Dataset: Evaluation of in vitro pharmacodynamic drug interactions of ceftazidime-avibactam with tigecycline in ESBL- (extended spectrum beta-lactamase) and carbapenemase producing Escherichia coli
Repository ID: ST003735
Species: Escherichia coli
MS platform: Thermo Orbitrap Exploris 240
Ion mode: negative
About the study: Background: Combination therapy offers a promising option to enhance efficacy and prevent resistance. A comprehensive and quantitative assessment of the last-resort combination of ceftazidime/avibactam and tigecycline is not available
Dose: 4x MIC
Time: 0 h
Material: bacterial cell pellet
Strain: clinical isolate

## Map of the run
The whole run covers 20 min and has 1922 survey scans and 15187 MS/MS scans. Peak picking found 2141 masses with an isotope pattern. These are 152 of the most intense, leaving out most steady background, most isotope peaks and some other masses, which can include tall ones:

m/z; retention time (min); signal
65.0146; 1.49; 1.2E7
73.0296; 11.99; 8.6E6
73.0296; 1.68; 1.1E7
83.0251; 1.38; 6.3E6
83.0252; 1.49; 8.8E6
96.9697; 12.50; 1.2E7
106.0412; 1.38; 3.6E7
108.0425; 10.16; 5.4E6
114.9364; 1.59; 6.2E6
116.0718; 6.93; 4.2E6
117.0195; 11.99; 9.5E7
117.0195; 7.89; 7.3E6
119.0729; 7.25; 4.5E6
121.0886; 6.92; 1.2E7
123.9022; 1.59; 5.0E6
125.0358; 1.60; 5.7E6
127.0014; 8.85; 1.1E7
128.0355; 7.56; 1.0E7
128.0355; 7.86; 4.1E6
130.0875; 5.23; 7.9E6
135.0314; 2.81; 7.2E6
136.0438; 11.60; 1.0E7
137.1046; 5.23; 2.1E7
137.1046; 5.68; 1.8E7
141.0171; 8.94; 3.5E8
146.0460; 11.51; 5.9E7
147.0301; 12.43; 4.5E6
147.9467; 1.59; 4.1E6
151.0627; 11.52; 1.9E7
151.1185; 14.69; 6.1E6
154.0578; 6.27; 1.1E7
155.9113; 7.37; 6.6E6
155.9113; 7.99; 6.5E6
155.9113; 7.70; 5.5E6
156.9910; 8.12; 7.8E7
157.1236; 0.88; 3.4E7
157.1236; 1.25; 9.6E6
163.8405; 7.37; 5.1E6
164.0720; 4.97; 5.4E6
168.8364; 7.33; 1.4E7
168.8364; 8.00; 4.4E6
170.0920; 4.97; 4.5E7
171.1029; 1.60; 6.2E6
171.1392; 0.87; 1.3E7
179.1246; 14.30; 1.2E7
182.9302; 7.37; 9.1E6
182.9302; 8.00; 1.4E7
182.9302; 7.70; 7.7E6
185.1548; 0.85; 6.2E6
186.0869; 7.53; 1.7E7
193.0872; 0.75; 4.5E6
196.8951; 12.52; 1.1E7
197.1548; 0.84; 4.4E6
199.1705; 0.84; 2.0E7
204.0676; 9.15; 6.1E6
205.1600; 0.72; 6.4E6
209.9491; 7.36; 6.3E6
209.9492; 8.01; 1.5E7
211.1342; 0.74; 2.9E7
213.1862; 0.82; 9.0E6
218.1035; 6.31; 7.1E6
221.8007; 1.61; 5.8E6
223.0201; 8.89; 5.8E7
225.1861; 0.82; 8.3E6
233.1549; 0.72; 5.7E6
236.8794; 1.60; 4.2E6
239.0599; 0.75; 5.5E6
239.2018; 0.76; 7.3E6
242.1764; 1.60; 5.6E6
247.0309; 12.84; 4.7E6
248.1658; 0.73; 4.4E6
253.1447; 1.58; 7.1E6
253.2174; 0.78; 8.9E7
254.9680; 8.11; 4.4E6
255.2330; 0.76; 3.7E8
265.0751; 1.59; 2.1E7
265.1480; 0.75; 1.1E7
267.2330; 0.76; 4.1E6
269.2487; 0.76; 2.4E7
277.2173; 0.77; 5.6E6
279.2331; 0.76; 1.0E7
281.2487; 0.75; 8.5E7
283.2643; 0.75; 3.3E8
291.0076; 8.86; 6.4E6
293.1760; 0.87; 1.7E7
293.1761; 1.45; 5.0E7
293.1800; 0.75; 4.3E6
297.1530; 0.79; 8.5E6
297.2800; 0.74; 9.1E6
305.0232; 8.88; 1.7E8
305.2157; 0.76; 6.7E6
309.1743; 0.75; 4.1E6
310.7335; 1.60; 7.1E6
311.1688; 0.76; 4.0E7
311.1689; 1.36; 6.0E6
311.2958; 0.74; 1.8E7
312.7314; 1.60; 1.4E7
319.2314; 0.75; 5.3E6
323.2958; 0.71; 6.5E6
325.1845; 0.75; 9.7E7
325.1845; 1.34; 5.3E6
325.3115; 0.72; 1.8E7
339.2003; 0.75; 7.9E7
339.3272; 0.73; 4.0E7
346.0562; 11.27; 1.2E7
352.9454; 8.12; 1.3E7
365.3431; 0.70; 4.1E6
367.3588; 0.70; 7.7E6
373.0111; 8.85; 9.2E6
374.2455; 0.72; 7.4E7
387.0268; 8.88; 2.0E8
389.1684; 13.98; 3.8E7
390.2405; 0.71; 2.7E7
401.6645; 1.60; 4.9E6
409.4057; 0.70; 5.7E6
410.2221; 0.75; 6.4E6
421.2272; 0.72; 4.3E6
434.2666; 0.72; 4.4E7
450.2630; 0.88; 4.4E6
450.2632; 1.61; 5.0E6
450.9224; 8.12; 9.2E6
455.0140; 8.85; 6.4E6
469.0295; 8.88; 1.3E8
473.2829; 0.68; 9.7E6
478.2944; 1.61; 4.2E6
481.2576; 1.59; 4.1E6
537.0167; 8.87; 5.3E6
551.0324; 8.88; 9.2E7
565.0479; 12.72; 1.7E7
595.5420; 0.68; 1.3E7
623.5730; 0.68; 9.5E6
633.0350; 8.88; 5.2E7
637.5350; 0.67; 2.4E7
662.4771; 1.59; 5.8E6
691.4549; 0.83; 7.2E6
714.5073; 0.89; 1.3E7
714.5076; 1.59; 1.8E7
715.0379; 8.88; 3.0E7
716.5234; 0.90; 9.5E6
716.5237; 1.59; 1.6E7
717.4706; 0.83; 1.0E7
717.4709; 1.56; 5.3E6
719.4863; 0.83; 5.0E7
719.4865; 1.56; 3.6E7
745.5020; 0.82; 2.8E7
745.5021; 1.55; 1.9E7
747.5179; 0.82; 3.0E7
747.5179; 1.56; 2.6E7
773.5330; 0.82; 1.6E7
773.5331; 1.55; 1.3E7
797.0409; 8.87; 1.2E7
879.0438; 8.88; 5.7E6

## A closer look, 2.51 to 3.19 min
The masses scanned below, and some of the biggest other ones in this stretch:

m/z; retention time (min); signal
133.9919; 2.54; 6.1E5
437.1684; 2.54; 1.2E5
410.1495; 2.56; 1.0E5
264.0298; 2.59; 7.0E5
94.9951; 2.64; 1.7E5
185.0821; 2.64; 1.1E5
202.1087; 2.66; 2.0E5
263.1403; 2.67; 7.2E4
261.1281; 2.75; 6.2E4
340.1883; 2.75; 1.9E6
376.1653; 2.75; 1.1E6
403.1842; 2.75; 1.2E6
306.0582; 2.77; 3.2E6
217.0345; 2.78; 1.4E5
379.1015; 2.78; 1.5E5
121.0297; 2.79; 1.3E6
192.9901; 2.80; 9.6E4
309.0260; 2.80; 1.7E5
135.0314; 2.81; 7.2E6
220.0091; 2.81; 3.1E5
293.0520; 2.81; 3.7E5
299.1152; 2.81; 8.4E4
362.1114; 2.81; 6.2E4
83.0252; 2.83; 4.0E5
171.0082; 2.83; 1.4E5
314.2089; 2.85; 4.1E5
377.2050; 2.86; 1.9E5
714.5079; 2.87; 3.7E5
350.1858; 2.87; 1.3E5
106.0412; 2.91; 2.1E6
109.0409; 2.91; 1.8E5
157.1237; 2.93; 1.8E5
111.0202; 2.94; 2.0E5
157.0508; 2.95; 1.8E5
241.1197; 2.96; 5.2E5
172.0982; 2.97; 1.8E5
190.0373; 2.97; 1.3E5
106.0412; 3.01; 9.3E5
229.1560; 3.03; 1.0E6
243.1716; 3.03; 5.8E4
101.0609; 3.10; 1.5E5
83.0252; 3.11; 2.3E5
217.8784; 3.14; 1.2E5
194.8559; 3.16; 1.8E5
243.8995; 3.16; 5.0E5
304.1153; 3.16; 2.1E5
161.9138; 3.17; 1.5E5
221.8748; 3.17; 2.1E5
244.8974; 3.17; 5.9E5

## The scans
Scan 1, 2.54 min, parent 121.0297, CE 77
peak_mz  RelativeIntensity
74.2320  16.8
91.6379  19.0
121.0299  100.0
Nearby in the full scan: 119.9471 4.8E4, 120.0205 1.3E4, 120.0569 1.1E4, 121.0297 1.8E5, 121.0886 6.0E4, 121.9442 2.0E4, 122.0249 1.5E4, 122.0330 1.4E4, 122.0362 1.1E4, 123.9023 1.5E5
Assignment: Best ion formula, uncertain: C7H5O2-. A better scan would help confirm this.

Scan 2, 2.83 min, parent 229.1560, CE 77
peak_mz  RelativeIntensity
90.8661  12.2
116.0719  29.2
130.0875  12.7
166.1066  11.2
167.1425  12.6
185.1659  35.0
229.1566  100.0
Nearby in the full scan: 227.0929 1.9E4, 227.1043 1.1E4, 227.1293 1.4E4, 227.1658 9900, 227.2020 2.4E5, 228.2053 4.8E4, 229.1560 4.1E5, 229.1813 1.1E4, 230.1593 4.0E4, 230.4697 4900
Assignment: C11H21N2O3-; most likely C11H22N2O3 as [M-H]-. No structure assigned. Confidence 0.95. Class: Carboxylic acids and derivatives.
Annotated peaks:
- 116.0719: C5H10NO2-
- 130.0875: C6H12NO2- (C5H9NO lost)
- 185.1659: C10H21N2O- (CO2 lost)
- 229.1566: C11H21N2O3- precursor
Structure candidates for C11H22N2O3 [M-H]-, most likely first:
- 24% Valylleucine, CC(C)CC(NC(=O)C(N)C(C)C)C(=O)O
- 15% ValylIsoleucine, CCC(C)C(NC(=O)C(N)C(C)C)C(=O)O
- 3% Leucylvaline, CC(C)CC(N)C(=O)NC(C(=O)O)C(C)C
- 58% something else

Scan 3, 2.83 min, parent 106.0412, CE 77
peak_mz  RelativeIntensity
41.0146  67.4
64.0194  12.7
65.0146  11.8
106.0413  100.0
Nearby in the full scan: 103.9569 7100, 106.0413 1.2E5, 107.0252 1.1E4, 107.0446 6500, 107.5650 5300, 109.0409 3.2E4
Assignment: C5H4N3-; most likely C5H5N3 as [M-H]-. No structure assigned. Confidence 0.90.
Annotated peaks:
- 64.0194: C4H2N- (CH2N2 lost)
- 65.0146: C3HN2- (C2H3N lost)
- 106.0413: C5H4N3- precursor
Structure candidates for C5H5N3 [M-H]-, most likely first:
- 11% 5-ethynyl-1H-imidazol-2-amine, C#Cc1cnc(N)[nH]1
- 4% CC(CC#N)=NC#N (in silico)
- 85% something else

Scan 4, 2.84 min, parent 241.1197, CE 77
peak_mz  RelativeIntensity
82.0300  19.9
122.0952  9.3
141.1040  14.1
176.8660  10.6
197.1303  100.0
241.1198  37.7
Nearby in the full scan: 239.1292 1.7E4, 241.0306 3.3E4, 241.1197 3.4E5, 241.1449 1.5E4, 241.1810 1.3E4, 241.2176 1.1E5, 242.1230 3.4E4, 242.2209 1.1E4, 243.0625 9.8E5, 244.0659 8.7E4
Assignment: C11H17N2O4-; most likely C11H18N2O4 as [M-H]-. No structure assigned. Confidence 0.97. Class: Carboxylic acids and derivatives.
Annotated peaks:
- 82.0300: C4H4NO-
- 141.1040: C7H13N2O-
- 197.1303: C10H17N2O2- (CO2 lost)
- 241.1198: C11H17N2O4- precursor
Structure candidates for C11H18N2O4 [M-H]-, most likely first:
- 6% Pyroglutamylleucine, CC(C)CC(NC(=O)C1CCC(=O)N1)C(=O)O
- 6% PyroglutamylIsoleucine, CCC(C)C(NC(=O)C1CCC(=O)N1)C(=O)O
- 88% something else

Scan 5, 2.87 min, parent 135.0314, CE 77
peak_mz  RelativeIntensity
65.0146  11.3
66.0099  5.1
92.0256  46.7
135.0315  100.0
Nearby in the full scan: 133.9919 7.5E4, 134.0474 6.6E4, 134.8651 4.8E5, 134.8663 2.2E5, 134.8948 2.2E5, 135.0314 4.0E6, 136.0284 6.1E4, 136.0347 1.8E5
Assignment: The ion is C5H3N4O-. Confidence 1.00. Class: Imidazopyrimidines.
Annotated peaks:
- 65.0146: C3HN2- (C2H2N2O lost)
- 92.0256: C4H2N3- (HNCO lost)
- 135.0315: C5H3N4O- precursor

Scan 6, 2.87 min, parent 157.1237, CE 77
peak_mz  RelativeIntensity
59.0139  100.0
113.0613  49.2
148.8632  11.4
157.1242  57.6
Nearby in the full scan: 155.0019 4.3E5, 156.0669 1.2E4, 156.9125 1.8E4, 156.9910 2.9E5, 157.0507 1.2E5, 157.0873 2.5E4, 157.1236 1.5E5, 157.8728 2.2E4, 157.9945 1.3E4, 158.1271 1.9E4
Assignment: C9H17O2-; most likely C9H18O2 as [M-H]-. No structure assigned. Confidence 0.92.
Annotated peaks:
- 59.0139: C2H3O2- (C7H14 lost)
- 113.0613: C6H9O2- (C3H8 lost)
- 157.1242: C9H17O2- precursor
Structure candidates for C9H18O2 [M-H]-, most likely first:
- 28% Heptyl acetate, CCCCCCCOC(C)=O
- 72% something else

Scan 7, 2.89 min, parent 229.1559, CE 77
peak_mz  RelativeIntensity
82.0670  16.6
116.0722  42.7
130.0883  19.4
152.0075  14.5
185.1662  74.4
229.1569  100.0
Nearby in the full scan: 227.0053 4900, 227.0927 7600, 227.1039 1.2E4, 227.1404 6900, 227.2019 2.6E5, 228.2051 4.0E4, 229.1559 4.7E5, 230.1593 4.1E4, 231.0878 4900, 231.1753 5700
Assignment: C11H21N2O3-; most likely C11H22N2O3 as [M-H]-. No structure assigned. Confidence 1.00. Class: Carboxylic acids and derivatives.
Annotated peaks:
- 82.0670: C5H8N-
- 116.0722: C5H10NO2-
- 130.0883: C6H12NO2- (C5H9NO lost)
- 185.1662: C10H21N2O- (CO2 lost)
- 229.1569: C11H21N2O3- precursor

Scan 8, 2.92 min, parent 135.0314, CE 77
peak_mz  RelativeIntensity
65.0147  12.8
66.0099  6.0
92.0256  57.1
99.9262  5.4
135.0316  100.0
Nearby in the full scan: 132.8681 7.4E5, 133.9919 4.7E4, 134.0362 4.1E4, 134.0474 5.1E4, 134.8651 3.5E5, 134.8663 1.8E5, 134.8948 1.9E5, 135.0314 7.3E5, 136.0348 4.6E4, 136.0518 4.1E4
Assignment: The ion is C5H3N4O-. Confidence 1.00. Class: Imidazopyrimidines.
Annotated peaks:
- 65.0147: C3HN2- (C2H2N2O lost)
- 92.0256: C4H2N3- (HNCO lost)
- 135.0316: C5H3N4O- precursor

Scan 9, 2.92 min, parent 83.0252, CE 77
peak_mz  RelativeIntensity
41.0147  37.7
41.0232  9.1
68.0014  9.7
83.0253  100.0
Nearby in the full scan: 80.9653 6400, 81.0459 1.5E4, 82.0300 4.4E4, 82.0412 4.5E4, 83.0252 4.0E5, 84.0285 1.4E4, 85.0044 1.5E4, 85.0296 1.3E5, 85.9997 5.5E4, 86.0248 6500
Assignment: C3H3N2O-; most likely C3H4N2O as [M-H]-. No structure assigned. Confidence 0.96.
Annotated peaks:
- 68.0014: C2N2O-•
- 83.0253: C3H3N2O- precursor
Structure candidates for C3H4N2O [M-H]-, most likely first:
- 43% N-cyanoacetamide, CC(=O)NC#N
- 57% something else

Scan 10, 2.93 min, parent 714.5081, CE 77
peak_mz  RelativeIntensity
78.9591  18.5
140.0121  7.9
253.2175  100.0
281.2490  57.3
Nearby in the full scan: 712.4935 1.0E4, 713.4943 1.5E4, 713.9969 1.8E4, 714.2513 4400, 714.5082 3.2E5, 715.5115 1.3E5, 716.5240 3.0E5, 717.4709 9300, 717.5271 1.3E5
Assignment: Fragments are those of a phosphatidylethanolamine. Mass fits PE 16:1_18:1, C39H74NO8P, as [M-H]-.
Annotated peaks:
- 78.9591: O3P-
- 140.0121: C2H7NO4P-
- 253.2175: C16H29O2-
- 281.2490: C18H33O2-

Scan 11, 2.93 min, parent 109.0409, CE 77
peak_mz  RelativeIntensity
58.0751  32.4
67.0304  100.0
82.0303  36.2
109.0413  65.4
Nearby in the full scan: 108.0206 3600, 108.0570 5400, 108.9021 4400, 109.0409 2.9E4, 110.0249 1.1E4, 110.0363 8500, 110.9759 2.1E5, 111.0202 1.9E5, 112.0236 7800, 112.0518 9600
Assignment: C5H5N2O-; most likely C5H6N2O as [M-H]-. No structure assigned. Confidence 0.99.
Annotated peaks:
- 67.0304: C3H3N2- (C2H2O lost)
- 82.0303: C4H4NO- (HCN lost)
- 109.0413: C5H5N2O- precursor
Structure candidates for C5H6N2O [M-H]-, most likely first:
- 30% 1-Acetylimidazole, CC(=O)n1ccnc1
- 70% something else

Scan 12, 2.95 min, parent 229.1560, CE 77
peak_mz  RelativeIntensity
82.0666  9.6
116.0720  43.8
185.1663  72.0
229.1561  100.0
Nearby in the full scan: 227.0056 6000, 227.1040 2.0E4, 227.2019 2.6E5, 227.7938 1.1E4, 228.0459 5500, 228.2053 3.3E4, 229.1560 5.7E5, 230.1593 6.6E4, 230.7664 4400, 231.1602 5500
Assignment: C11H21N2O3-; most likely C11H22N2O3 as [M-H]-. No structure assigned. Confidence 1.00. Class: Carboxylic acids and derivatives.
Annotated peaks:
- 82.0666: C5H8N-
- 116.0720: C5H10NO2-
- 185.1663: C10H21N2O- (CO2 lost)
- 229.1561: C11H21N2O3- precursor
Structure candidates for C11H22N2O3 [M-H]-, most likely first:
- 27% Leucylvaline, CC(C)CC(N)C(=O)NC(C(=O)O)C(C)C
- 12% H-Ile-Val-OH, CCC(C)C(N)C(=O)NC(C(=O)O)C(C)C
- 61% something else

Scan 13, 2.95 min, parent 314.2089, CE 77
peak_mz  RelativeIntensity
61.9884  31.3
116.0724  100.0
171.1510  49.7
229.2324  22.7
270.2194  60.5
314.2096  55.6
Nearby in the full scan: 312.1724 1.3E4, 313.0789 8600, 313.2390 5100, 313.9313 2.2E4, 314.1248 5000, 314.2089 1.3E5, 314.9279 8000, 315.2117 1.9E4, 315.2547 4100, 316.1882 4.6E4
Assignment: The ion is C15H28N3O4-. Confidence 1.00. Class: Polypeptides.
Annotated peaks:
- 116.0724: C5H10NO2-
- 171.1510: C9H19N2O-
- 270.2194: C14H28N3O2- (CO2 lost)
- 314.2096: C15H28N3O4- precursor

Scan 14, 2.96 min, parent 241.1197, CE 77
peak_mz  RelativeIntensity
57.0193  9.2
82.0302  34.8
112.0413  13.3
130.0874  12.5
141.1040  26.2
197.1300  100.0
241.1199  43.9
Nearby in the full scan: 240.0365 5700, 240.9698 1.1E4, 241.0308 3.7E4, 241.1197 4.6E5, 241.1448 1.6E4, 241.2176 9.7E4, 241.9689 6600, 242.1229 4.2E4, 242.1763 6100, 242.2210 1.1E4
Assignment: C11H17N2O4-; most likely C11H18N2O4 as [M-H]-. No structure assigned. Confidence 0.99. Class: Carboxylic acids and derivatives.
Annotated peaks:
- 82.0302: C4H4NO-
- 112.0413: C5H6NO2-
- 130.0874: C6H12NO2-
- 141.1040: C7H13N2O-
- 197.1300: C10H17N2O2- (CO2 lost)
- 241.1199: C11H17N2O4- precursor
Structure candidates for C11H18N2O4 [M-H]-, most likely first:
- 41% Pyroglutamylleucine, CC(C)CC(NC(=O)C1CCC(=O)N1)C(=O)O
- 28% PyroglutamylIsoleucine, CCC(C)C(NC(=O)C1CCC(=O)N1)C(=O)O
- 5% 2-[(5-oxopyrrolidine-2-carbonyl)amino]hexanoic acid, CCCCC(NC(=O)C1CCC(=O)N1)C(=O)O
- 26% something else

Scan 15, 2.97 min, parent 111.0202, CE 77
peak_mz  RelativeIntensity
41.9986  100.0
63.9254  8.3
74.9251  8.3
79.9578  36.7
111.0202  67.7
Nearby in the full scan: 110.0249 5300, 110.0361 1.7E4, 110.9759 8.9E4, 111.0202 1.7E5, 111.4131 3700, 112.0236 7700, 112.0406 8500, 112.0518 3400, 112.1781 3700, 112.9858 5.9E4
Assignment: The ion is C4H3N2O2-. Confidence 0.99.
Annotated peaks:
- 41.9986: CNO- (C3H3NO lost)
- 111.0202: C4H3N2O2- precursor

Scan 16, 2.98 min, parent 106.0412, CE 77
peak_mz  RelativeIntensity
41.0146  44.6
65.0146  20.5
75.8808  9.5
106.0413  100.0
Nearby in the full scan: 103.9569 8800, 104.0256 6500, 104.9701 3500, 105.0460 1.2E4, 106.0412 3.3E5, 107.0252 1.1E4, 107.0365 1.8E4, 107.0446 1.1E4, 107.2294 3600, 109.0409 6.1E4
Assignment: C5H4N3-; most likely C5H5N3 as [M-H]-. No structure assigned. Confidence 0.98.
Annotated peaks:
- 65.0146: C3HN2- (C2H3N lost)
- 106.0413: C5H4N3- precursor

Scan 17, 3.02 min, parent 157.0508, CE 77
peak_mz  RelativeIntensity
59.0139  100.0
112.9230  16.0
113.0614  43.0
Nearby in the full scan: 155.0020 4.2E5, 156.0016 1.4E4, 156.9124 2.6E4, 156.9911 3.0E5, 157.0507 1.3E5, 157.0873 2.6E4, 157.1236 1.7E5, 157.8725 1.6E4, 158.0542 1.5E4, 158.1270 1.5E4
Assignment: C7H9O4-; most likely C7H10O4 as [M-H]-. No structure assigned. Confidence 0.85. The spectrum may be mixed.
Annotated peaks:
- 59.0139: C2H3O2- (C5H6O2 lost)
- 113.0614: C6H9O2- (CO2 lost)
Structure candidates for C7H10O4 [M-H]-, most likely first:
- 6% hept-2-enedioic acid, O=C(O)C=CCCCC(=O)O
- 4% 2-ethylidenepentanedioic acid, CC=C(CCC(=O)O)C(=O)O
- 90% something else

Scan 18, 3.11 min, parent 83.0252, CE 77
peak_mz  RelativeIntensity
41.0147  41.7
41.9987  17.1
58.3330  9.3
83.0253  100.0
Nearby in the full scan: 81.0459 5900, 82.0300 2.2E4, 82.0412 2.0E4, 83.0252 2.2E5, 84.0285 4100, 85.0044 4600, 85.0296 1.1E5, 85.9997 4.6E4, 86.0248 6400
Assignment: C3H3N2O-; most likely C3H4N2O as [M-H]-. No structure assigned. Confidence 0.98.
Annotated peaks:
- 41.9987: CNO- (C2H3N lost)
- 83.0253: C3H3N2O- precursor
Structure candidates for C3H4N2O [M-H]-, most likely first:
- 35% N-cyanoacetamide, CC(=O)NC#N
- 65% something else

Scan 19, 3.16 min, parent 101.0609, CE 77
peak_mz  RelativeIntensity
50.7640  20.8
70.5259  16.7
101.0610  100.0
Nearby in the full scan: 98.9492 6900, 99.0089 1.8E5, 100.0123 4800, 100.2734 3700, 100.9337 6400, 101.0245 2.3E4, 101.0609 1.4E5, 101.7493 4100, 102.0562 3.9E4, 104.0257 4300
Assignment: The ion is C5H9O2-. A better scan would help confirm this.

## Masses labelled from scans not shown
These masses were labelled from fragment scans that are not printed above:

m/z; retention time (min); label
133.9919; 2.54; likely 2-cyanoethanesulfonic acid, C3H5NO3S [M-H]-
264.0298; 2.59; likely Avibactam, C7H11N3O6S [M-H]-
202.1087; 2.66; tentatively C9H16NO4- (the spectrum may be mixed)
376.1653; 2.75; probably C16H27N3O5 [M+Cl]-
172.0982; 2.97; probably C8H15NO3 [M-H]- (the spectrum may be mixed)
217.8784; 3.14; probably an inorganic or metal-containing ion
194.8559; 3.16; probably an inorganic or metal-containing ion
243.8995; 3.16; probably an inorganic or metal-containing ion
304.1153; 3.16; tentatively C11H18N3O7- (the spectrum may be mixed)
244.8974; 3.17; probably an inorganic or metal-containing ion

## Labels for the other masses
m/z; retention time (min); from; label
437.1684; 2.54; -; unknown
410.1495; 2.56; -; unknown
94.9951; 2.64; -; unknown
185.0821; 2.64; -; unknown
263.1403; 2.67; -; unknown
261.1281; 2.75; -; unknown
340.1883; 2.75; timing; probably [M-H]- of the molecule that gives 376.1653 (C16H27N3O5)
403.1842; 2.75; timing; probably [M+NO3]- of the molecule that gives 376.1653 (C16H27N3O5)
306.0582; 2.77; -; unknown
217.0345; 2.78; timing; probably [M-H+CH3COONa]- of the molecule that gives 135.0314 (C5H4N4O)
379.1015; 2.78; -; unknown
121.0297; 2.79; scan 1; tentatively C7H5O2-
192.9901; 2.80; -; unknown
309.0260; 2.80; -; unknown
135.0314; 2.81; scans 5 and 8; C5H3N4O-, which with 171.0082, 217.0345 and 293.0520 fits [M-H]- of C5H4N4O
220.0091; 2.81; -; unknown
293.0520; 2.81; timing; probably [2M+Na-2H]- of the molecule that gives 135.0314 (C5H4N4O)
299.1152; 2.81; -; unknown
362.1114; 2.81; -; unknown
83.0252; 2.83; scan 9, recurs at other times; probably C3H4N2O [M-H]- (perhaps background, or a peak's tail)
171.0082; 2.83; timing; probably [M+Cl]- of the molecule that gives 135.0314 (C5H4N4O)
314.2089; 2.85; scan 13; C15H28N3O4-, which with 350.1858 and 377.2050 fits [M-H]- of C15H29N3O4
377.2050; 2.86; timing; probably [M+NO3]- of the molecule that gives 314.2089 (C15H29N3O4)
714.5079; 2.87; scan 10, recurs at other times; PE 16:1_18:1, C39H74NO8P [M-H]- (perhaps background, or a peak's tail)
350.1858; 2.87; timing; probably [M+Cl]- of the molecule that gives 314.2089 (C15H29N3O4)
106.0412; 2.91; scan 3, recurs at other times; probably C5H5N3 [M-H]- (perhaps background, or a peak's tail)
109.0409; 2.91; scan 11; probably C5H6N2O [M-H]-
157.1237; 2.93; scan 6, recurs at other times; probably C9H18O2 [M-H]- (perhaps background, or a peak's tail)
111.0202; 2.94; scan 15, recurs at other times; C4H3N2O2- (perhaps background, or a peak's tail)
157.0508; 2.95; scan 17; probably C7H10O4 [M-H]- (the spectrum may be mixed)
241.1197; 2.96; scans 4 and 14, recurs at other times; probably C11H18N2O4 [M-H]- (perhaps background, or a peak's tail)
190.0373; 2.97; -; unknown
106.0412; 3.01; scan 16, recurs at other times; probably C5H5N3 [M-H]- (perhaps background, or a peak's tail)
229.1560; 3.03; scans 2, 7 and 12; probably C11H22N2O3 [M-H]-
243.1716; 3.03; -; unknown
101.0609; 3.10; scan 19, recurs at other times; probably C5H9O2- (perhaps background, or a peak's tail)
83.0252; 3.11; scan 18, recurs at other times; probably C3H4N2O [M-H]- (perhaps background, or a peak's tail)
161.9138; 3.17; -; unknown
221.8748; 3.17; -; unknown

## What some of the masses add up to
- At 2.75 min, 3 masses probably come from one molecule, C16H27N3O5: 376.1653 [M+Cl]-, 340.1883 [M-H]- and 403.1842 [M+NO3]-.
- At 2.81 min, 4 masses probably come from one molecule, C5H4N4O: 135.0314 [M-H]-, 171.0082 [M+Cl]-, 217.0345 [M-H+CH3COONa]- and 293.0520 [2M+Na-2H]-.
- At 2.85 min, 3 masses probably come from one molecule, C15H29N3O4: 314.2089 [M-H]-, 350.1858 [M+Cl]- and 377.2050 [M+NO3]-.